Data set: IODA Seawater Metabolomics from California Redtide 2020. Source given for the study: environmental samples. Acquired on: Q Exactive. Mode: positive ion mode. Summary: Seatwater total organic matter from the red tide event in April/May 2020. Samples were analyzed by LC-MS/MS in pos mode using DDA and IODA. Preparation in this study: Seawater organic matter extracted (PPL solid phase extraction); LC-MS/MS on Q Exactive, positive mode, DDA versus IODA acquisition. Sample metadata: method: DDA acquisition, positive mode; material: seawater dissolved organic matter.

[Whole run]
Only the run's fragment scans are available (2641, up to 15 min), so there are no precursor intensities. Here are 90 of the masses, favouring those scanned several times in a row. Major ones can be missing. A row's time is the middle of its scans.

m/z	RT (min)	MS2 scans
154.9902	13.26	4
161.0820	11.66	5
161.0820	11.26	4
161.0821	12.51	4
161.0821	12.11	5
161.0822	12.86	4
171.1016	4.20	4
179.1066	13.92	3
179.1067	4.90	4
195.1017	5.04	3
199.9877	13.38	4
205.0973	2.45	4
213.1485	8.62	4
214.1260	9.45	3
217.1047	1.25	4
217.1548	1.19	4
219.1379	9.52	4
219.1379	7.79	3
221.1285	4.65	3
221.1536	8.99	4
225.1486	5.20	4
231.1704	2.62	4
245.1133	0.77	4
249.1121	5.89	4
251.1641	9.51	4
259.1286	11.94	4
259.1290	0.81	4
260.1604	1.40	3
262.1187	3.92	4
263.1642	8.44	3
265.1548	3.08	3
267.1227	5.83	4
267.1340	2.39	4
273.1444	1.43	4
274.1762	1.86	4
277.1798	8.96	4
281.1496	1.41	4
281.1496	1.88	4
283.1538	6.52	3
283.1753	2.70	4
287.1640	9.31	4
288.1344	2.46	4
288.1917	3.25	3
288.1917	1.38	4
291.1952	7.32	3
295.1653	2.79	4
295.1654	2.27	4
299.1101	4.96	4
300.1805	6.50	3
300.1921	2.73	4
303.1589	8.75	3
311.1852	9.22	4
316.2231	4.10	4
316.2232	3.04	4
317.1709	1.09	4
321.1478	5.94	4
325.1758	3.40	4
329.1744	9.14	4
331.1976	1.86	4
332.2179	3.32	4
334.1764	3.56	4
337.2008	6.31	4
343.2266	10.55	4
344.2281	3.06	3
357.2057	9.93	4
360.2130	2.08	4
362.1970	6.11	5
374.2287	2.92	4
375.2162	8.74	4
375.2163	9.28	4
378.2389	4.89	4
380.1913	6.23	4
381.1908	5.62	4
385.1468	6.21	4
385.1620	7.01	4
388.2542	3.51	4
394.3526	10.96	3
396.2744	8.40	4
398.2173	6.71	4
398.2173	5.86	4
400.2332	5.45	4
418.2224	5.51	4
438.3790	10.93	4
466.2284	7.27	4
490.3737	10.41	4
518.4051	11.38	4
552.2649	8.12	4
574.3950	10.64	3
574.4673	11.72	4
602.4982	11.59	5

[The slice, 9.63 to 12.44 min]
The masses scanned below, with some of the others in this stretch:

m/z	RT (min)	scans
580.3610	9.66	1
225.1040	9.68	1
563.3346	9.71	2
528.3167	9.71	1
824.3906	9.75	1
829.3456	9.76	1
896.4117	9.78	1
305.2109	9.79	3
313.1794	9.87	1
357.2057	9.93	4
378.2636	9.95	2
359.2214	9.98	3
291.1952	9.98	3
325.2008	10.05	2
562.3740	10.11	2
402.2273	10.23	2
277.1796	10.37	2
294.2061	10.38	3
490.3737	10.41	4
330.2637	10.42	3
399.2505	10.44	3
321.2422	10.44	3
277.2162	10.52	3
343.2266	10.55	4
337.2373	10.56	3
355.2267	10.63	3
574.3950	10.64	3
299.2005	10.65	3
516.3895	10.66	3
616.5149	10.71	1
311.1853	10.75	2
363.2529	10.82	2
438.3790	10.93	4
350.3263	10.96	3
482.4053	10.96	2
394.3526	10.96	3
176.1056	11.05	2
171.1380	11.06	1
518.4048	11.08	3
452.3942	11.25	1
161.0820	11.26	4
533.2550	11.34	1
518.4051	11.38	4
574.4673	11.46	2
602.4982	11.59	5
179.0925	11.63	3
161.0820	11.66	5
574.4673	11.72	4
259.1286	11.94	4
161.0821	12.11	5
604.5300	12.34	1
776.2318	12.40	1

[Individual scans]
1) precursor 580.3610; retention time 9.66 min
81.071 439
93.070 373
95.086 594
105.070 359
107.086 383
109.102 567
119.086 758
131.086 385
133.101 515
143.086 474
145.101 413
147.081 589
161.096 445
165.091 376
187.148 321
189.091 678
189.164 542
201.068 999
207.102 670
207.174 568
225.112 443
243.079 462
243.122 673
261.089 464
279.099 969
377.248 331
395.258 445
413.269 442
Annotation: Candidate ion formulas, none certain: C28H55NO9P+, score 0.60; C33H51NNaO6+, score 0.08. If right, neutral C28H54NO9P, [M+H]+. Assuming C28H55NO9P+: assigned ions: 413.269 C26H37O4+, 279.099 C11H20O6P+, 261.089 C11H18O5P+, 243.122 C12H19O5+, 243.079 C11H16O4P+, 225.112 C12H17O4+, 207.174 C14H23O+, 207.102 C12H15O3+, 201.068 C9H14O3P+, 189.164 C14H21+, 189.091 C12H13O2+, 187.148 C14H19+, 165.091 C10H13O2+, 161.096 C11H13O+, 147.081 C10H11O+, 143.086 C11H11+, 119.086 C9H11+, 109.102 C8H13+, 107.086 C8H11+, 105.070 C8H9+, 95.086 C7H11+, 93.070 C7H9+, 81.071 C6H9+. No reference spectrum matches.

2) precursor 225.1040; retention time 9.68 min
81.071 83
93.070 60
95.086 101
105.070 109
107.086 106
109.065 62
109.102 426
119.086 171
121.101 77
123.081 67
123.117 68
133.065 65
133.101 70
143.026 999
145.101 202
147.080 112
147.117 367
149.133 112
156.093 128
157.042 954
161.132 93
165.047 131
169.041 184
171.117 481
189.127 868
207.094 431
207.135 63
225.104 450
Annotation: C13H18ClO+; most likely C13H17ClO as [M+H]+. No structure assigned. (p = 0.89).
Fragment ions:
  81.071 C6H9+
  93.070 C7H9+
  95.086 C7H11+
  105.070 C8H9+
  107.086 C8H11+
  109.065 C7H9O+
  109.102 C8H13+
  119.086 C9H11+
  123.081 C8H11O+
  123.117 C9H15+
  133.065 C9H9O+ (C4H9Cl lost)
  143.026 C7H8ClO+ (C6H10 lost)
  147.080 C10H11O+ (C3H7Cl lost)
  147.117 C11H15+ (C2H3ClO lost)
  149.133 C11H17+ (C2HClO lost)
  157.042 C8H10ClO+ (C5H8 lost)
  161.132 C12H17+ (CHClO lost)
  165.047 C10H10Cl+ (C3H8O lost)
  169.041 C9H10ClO+ (C4H8 lost)
  171.117 C13H15+
  189.127 C13H17O+ (HCl lost)
  207.094 C13H16Cl+ (H2O lost)
  225.104 C13H18ClO+ (precursor)

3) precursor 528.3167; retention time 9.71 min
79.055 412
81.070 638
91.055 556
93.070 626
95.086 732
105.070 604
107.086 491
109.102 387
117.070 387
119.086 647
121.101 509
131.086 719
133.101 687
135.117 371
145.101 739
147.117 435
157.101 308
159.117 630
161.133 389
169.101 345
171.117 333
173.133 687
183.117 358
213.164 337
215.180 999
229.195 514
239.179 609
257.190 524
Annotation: Best ion formula, uncertain: C27H46NO9+. (p = 0.60).
Fragment ions:
  79.055 C6H7+
  81.070 C6H9+
  91.055 C7H7+
  93.070 C7H9+
  95.086 C7H11+
  105.070 C8H9+
  107.086 C8H11+
  109.102 C8H13+
  117.070 C9H9+
  119.086 C9H11+
  135.117 C10H15+
  147.117 C11H15+
  157.101 C12H13+
  159.117 C12H15+
  161.133 C12H17+
  169.101 C13H13+
  171.117 C13H15+
  173.133 C13H17+
  183.117 C14H15+
  213.164 C16H21+
  215.180 C16H23+
  229.195 C17H25+
  239.179 C18H23+
  257.190 C18H25O+

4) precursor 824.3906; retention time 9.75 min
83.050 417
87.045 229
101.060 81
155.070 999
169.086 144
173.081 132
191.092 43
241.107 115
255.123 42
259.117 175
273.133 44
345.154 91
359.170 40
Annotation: C37H62NO19+; most likely C37H58O19 as [M+NH4]+. No structure assigned. (p = 0.81).
Candidates for C37H58O19 [M+NH4]+, with the chance of each:
  COC(=O)CC(C)OC(=O)CC(C)OC(=O)CC(C)OC(=O)CC(C)OC(=O)CC(C)OC(=O)CC(C)OC(=O)CC(C)OC(=O)CC(C)OC(=O)CC(C)O (in silico), p=11%
  something else, p=89%
Fragment ions:
  83.050 C5H7O+
  87.045 C4H7O2+
  101.060 C5H9O2+
  155.070 C8H11O3+
  169.086 C9H13O3+
  173.081 C8H13O4+
  191.092 C8H15O5+
  241.107 C12H17O5+
  255.123 C13H19O5+
  259.117 C12H19O6+
  273.133 C13H21O6+
  345.154 C16H25O8+
  359.170 C17H27O8+

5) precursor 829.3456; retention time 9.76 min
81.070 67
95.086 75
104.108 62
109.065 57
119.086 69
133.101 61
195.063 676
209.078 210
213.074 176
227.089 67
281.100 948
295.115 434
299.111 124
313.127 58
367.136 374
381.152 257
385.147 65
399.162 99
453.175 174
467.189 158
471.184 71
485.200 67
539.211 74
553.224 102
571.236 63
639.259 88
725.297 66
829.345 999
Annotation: Appears at about the same time as scan 4, and the two masses fit one molecule, C37H58O19, as [M+NH4]+ there and [M+Na]+ here. The ion is then C37H58NaO19+.
Fragment ions:
  81.070 C6H9+
  95.086 C7H11+
  109.065 C7H9O+
  119.086 C9H11+
  195.063 C8H12NaO4+
  209.078 C9H14NaO4+
  213.074 C8H14NaO5+
  227.089 C9H16NaO5+
  281.100 C12H18NaO6+
  295.115 C13H20NaO6+
  299.111 C12H20NaO7+
  313.127 C13H22NaO7+
  367.136 C16H24NaO8+
  381.152 C17H26NaO8+
  385.147 C16H26NaO9+
  399.162 C17H28NaO9+
  467.189 C21H32NaO10+
  471.184 C20H32NaO11+
  485.200 C21H34NaO11+
  571.236 C25H40NaO13+
  829.345 C37H58NaO19+ (precursor)

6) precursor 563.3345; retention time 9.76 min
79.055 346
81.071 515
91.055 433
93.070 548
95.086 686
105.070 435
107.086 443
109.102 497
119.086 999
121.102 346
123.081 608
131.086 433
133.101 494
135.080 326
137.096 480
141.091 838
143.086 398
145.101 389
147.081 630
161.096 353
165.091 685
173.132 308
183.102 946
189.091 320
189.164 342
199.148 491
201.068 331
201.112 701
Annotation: By mass alone: 173.132 C13H17+, 143.086 C11H11+, 141.091 C8H13O2+, 137.096 C9H13O+, 135.080 C9H11O+, 123.081 C8H11O+, 119.086 C9H11+, 109.102 C8H13+, 107.086 C8H11+, 105.070 C8H9+, 95.086 C7H11+, 93.070 C7H9+, 91.055 C7H7+, 81.071 C6H9+. Candidate ion formulas, none certain: C28H52O9P+, score 0.41. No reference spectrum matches.

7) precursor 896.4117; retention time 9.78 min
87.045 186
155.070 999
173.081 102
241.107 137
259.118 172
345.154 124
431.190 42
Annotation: [M+NH4]+ of C40H62O21, probably CC(O)CC(=O)OC(C)CC(=O)OC(C)CC(=O)OC(C)CC(=O)OC(C)CC(=O)OC(C)CC(=O)OC(C)CC(=O)OC(C)CC(=O)OC(C)CC(=O)OC(C)CC(=O)O. (p = 0.71). Likely class: Carboxylic acids and derivatives.
Candidates for C40H62O21 [M+NH4]+, with the chance of each:
  CC(O)CC(=O)OC(C)CC(=O)OC(C)CC(=O)OC(C)CC(=O)OC(C)CC(=O)OC(C)CC(=O)OC(C)CC(=O)OC(C)CC(=O)OC(C)CC(=O)OC(C)CC(=O)O, p=71%
  something else, p=29%
Fragment ions:
  87.045 C4H7O2+
  155.070 C8H11O3+
  173.081 C8H13O4+
  241.107 C12H17O5+
  259.118 C12H19O6+
  345.154 C16H25O8+

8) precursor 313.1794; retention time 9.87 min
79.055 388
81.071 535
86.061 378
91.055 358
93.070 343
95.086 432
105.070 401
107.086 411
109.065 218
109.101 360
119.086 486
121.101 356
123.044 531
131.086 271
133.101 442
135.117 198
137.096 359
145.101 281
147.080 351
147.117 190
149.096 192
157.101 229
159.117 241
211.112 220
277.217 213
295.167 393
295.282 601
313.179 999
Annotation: Ion formula C20H25O3+; adduct and structure open. (p = 1.00).
Fragment ions:
  79.055 C6H7+
  81.071 C6H9+
  91.055 C7H7+
  93.070 C7H9+
  95.086 C7H11+
  105.070 C8H9+
  107.086 C8H11+
  109.065 C7H9O+
  109.101 C8H13+
  119.086 C9H11+
  123.044 C7H7O2+
  135.117 C10H15+
  137.096 C9H13O+
  147.080 C10H11O+
  147.117 C11H15+
  149.096 C10H13O+
  157.101 C12H13+
  159.117 C12H15+
  211.112 C15H15O+
  313.179 C20H25O3+ (precursor)

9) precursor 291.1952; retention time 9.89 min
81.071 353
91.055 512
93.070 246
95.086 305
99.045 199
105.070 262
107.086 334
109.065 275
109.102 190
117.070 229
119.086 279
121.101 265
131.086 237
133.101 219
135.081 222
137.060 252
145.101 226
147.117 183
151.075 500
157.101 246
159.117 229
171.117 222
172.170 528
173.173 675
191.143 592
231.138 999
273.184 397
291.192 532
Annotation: Neutral losses: H2O to 273.184. By mass alone: 172.170 C10H22NO+, 171.117 C13H15+, 159.117 C12H15+, 157.101 C12H13+, 147.117 C11H15+, 135.081 C9H11O+, 119.086 C9H11+, 117.070 C9H9+, 109.102 C8H13+, 109.065 C7H9O+, 107.086 C8H11+, 105.070 C8H9+, 99.045 C5H7O2+, 95.086 C7H11+, 93.070 C7H9+, 91.055 C7H7+, 81.071 C6H9+. No confident formula. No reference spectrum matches.

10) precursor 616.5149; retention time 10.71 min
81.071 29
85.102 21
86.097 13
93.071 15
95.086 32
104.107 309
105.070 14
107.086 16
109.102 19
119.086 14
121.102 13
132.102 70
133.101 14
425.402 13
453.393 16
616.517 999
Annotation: Candidate ion formulas, none certain: C35H70NO7+, score 0.82. Assuming C35H70NO7+: fragments: 453.393 C28H53O4+, 119.086 C9H11+, 109.102 C8H13+, 107.086 C8H11+, 105.070 C8H9+, 95.086 C7H11+, 93.071 C7H9+, 85.102 C6H13+, 81.071 C6H9+. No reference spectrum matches.

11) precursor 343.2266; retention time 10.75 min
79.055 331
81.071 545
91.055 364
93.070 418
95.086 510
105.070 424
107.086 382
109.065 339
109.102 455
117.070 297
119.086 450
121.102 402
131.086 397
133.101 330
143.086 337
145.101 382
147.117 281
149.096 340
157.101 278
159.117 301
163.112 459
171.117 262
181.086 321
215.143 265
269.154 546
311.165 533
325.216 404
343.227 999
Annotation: Ion formula C22H31O3+; adduct and structure open. (p = 1.00).
Fragment ions:
  79.055 C6H7+
  81.071 C6H9+
  91.055 C7H7+
  93.070 C7H9+
  95.086 C7H11+
  105.070 C8H9+
  107.086 C8H11+
  109.065 C7H9O+
  109.102 C8H13+
  117.070 C9H9+
  119.086 C9H11+
  143.086 C11H11+
  147.117 C11H15+
  149.096 C10H13O+
  157.101 C12H13+
  159.117 C12H15+
  163.112 C11H15O+
  171.117 C13H15+
  181.086 C10H13O3+
  215.143 C15H19O+
  269.154 C18H21O2+ (C4H10O lost)
  325.216 C22H29O2+ (H2O lost)
  343.227 C22H31O3+ (precursor)

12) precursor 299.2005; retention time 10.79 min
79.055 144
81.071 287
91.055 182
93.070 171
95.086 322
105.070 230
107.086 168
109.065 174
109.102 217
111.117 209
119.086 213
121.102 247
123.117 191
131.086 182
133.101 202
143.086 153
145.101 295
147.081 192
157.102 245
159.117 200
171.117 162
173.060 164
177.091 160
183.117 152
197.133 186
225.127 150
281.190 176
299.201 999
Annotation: Ion formula C20H27O2+; adduct and structure open. (p = 1.00).
Fragment ions:
  79.055 C6H7+
  81.071 C6H9+
  91.055 C7H7+
  93.070 C7H9+
  95.086 C7H11+
  105.070 C8H9+
  107.086 C8H11+
  109.065 C7H9O+
  109.102 C8H13+
  111.117 C8H15+
  119.086 C9H11+
  123.117 C9H15+
  143.086 C11H11+
  147.081 C10H11O+
  157.102 C12H13+
  159.117 C12H15+
  171.117 C13H15+
  173.060 C11H9O2+
  177.091 C11H13O2+
  183.117 C14H15+
  197.133 C15H17+
  225.127 C16H17O+ (C4H10O lost)
  281.190 C20H25O+ (H2O lost)
  299.201 C20H27O2+ (precursor)

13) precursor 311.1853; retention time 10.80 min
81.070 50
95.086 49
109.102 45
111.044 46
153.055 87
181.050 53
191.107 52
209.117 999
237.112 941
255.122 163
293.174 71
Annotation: Best ion formula, uncertain: C17H27O5+. (p = 0.89).
Fragment ions:
  81.070 C6H9+
  95.086 C7H11+
  109.102 C8H13+
  111.044 C6H7O2+
  153.055 C8H9O3+
  181.050 C9H9O4+
  191.107 C12H15O2+
  209.117 C12H17O3+
  237.112 C13H17O4+ (C4H10O lost)
  255.122 C13H19O5+ (C4H8 lost)
  293.174 C17H25O4+ (H2O lost)

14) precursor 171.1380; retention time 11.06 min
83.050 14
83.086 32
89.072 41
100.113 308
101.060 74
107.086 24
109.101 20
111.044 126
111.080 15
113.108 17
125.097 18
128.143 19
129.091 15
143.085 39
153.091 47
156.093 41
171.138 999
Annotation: C10H19O2+; most likely C10H18O2 as [M+H]+. No structure assigned.

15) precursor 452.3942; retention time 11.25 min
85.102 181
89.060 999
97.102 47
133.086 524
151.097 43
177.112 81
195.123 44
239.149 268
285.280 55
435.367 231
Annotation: Likely CCCCCCCCCCCCCCOCCOCCOCCOCCOCCO or a close isomer (C24H50O6, [M+NH4]+). (p = 0.73). Likely class: Organooxygen compounds.
Fragment ions:
  85.102 C6H13+
  97.102 C7H13+
  151.097 C6H15O4+
  195.123 C8H19O5+
  239.149 C10H23O6+
  435.367 C24H51O6+ (NH3 lost)

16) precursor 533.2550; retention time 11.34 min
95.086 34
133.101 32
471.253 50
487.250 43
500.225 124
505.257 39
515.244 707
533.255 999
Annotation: C33H33N4O3+; most likely C33H32N4O3 as [M+H]+. No structure assigned. (p = 0.77). Likely class: Tetrapyrroles and derivatives.
Fragment ions:
  95.086 C7H11+
  487.250 C32H31N4O+ (CH2O2 lost)
  515.244 C33H31N4O2+ (H2O lost)
  533.255 C33H33N4O3+ (precursor)

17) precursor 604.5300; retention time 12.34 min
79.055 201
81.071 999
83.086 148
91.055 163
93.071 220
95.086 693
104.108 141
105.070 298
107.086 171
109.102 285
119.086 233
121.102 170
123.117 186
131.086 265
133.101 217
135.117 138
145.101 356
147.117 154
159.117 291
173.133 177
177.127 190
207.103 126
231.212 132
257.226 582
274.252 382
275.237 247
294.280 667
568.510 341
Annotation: Tentatively the lipid Cer 38:4;O3 (C38H69NO4, [M+H]+). (p = 0.66).
Fragment ions:
  79.055 C6H7+
  81.071 C6H9+
  83.086 C6H11+
  91.055 C7H7+
  93.071 C7H9+
  95.086 C7H11+
  104.108 C5H14NO+
  105.070 C8H9+
  107.086 C8H11+
  109.102 C8H13+
  119.086 C9H11+
  123.117 C9H15+
  135.117 C10H15+
  147.117 C11H15+
  159.117 C12H15+
  173.133 C13H17+
  177.127 C12H17O+
  207.103 C12H15O3+
  231.212 C17H27+
  257.226 C19H29+
  275.237 C19H31O+
  294.280 C19H36NO+
  568.510 C38H66NO2+ (2 H2O lost)

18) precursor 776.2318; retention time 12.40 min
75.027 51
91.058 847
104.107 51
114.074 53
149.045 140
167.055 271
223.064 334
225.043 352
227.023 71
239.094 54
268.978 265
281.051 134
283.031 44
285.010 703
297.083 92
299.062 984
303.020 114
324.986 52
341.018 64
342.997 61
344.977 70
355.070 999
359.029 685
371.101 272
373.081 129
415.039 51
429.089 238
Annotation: By mass alone: 149.045 C5H9O5+, 104.107 C5H14NO+. No confident formula. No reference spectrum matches.

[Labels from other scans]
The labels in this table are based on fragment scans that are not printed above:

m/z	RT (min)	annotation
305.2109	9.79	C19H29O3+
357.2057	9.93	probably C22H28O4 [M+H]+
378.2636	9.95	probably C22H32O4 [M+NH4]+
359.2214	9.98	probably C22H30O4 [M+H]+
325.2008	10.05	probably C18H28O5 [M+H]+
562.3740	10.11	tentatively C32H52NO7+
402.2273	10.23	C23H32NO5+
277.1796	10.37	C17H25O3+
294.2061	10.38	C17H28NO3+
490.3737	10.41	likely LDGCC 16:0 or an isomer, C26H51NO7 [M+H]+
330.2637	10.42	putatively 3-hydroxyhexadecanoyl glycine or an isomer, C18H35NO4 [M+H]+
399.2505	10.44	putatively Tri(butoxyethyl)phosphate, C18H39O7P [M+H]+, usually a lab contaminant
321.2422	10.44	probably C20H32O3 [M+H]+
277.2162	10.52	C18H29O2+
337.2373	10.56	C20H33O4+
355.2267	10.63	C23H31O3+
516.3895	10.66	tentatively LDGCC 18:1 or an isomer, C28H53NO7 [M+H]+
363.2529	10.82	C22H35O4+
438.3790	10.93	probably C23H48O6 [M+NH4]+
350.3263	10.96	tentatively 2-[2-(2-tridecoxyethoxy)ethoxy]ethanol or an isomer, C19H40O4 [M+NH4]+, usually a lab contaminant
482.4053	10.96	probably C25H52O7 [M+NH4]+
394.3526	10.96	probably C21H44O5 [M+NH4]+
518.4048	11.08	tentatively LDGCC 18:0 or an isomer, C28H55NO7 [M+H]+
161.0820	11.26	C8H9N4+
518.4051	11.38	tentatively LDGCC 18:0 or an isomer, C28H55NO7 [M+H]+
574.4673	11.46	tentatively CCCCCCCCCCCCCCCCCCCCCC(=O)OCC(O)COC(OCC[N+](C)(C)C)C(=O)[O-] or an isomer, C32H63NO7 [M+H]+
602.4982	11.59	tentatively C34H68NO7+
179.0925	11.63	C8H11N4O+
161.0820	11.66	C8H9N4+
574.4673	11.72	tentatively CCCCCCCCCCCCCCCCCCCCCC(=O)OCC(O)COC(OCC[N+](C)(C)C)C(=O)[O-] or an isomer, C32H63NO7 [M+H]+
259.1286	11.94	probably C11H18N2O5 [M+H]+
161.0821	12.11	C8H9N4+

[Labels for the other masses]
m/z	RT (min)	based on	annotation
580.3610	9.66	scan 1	unknown
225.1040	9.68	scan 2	probably C13H17ClO [M+H]+
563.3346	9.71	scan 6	unknown
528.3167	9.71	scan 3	tentatively C27H46NO9+
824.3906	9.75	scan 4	probably C37H58O19 [M+NH4]+
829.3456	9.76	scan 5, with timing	probably [M+Na]+ of the molecule that gives 824.3906 (C37H58O19)
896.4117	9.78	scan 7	likely CC(O)CC(=O)OC(C)CC(=O)OC(C)CC(=O)OC(C)CC(=O)OC(C)CC(=O)OC(C)CC(=O)OC(C)CC(=O)OC(C)CC(=O)OC(C)CC(=O)OC(C)CC(=O)O, C40H62O21 [M+NH4]+
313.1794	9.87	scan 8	C20H25O3+
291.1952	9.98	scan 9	unknown
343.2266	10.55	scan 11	C22H31O3+
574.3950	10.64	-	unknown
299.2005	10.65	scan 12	C20H27O2+
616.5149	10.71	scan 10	unknown
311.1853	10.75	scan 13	tentatively C17H27O5+
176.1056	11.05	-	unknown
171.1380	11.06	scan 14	probably C10H18O2 [M+H]+
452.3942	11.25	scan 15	likely CCCCCCCCCCCCCCOCCOCCOCCOCCOCCO or an isomer, C24H50O6 [M+NH4]+, usually a lab contaminant
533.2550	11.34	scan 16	probably C33H32N4O3 [M+H]+
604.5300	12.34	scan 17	tentatively Cer 38:4;O3, C38H69NO4 [M+H]+
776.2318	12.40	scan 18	unknown

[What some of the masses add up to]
- At 9.75 min, 2 masses probably come from one molecule, C37H58O19: 824.3906 [M+NH4]+ and 829.3456 [M+Na]+.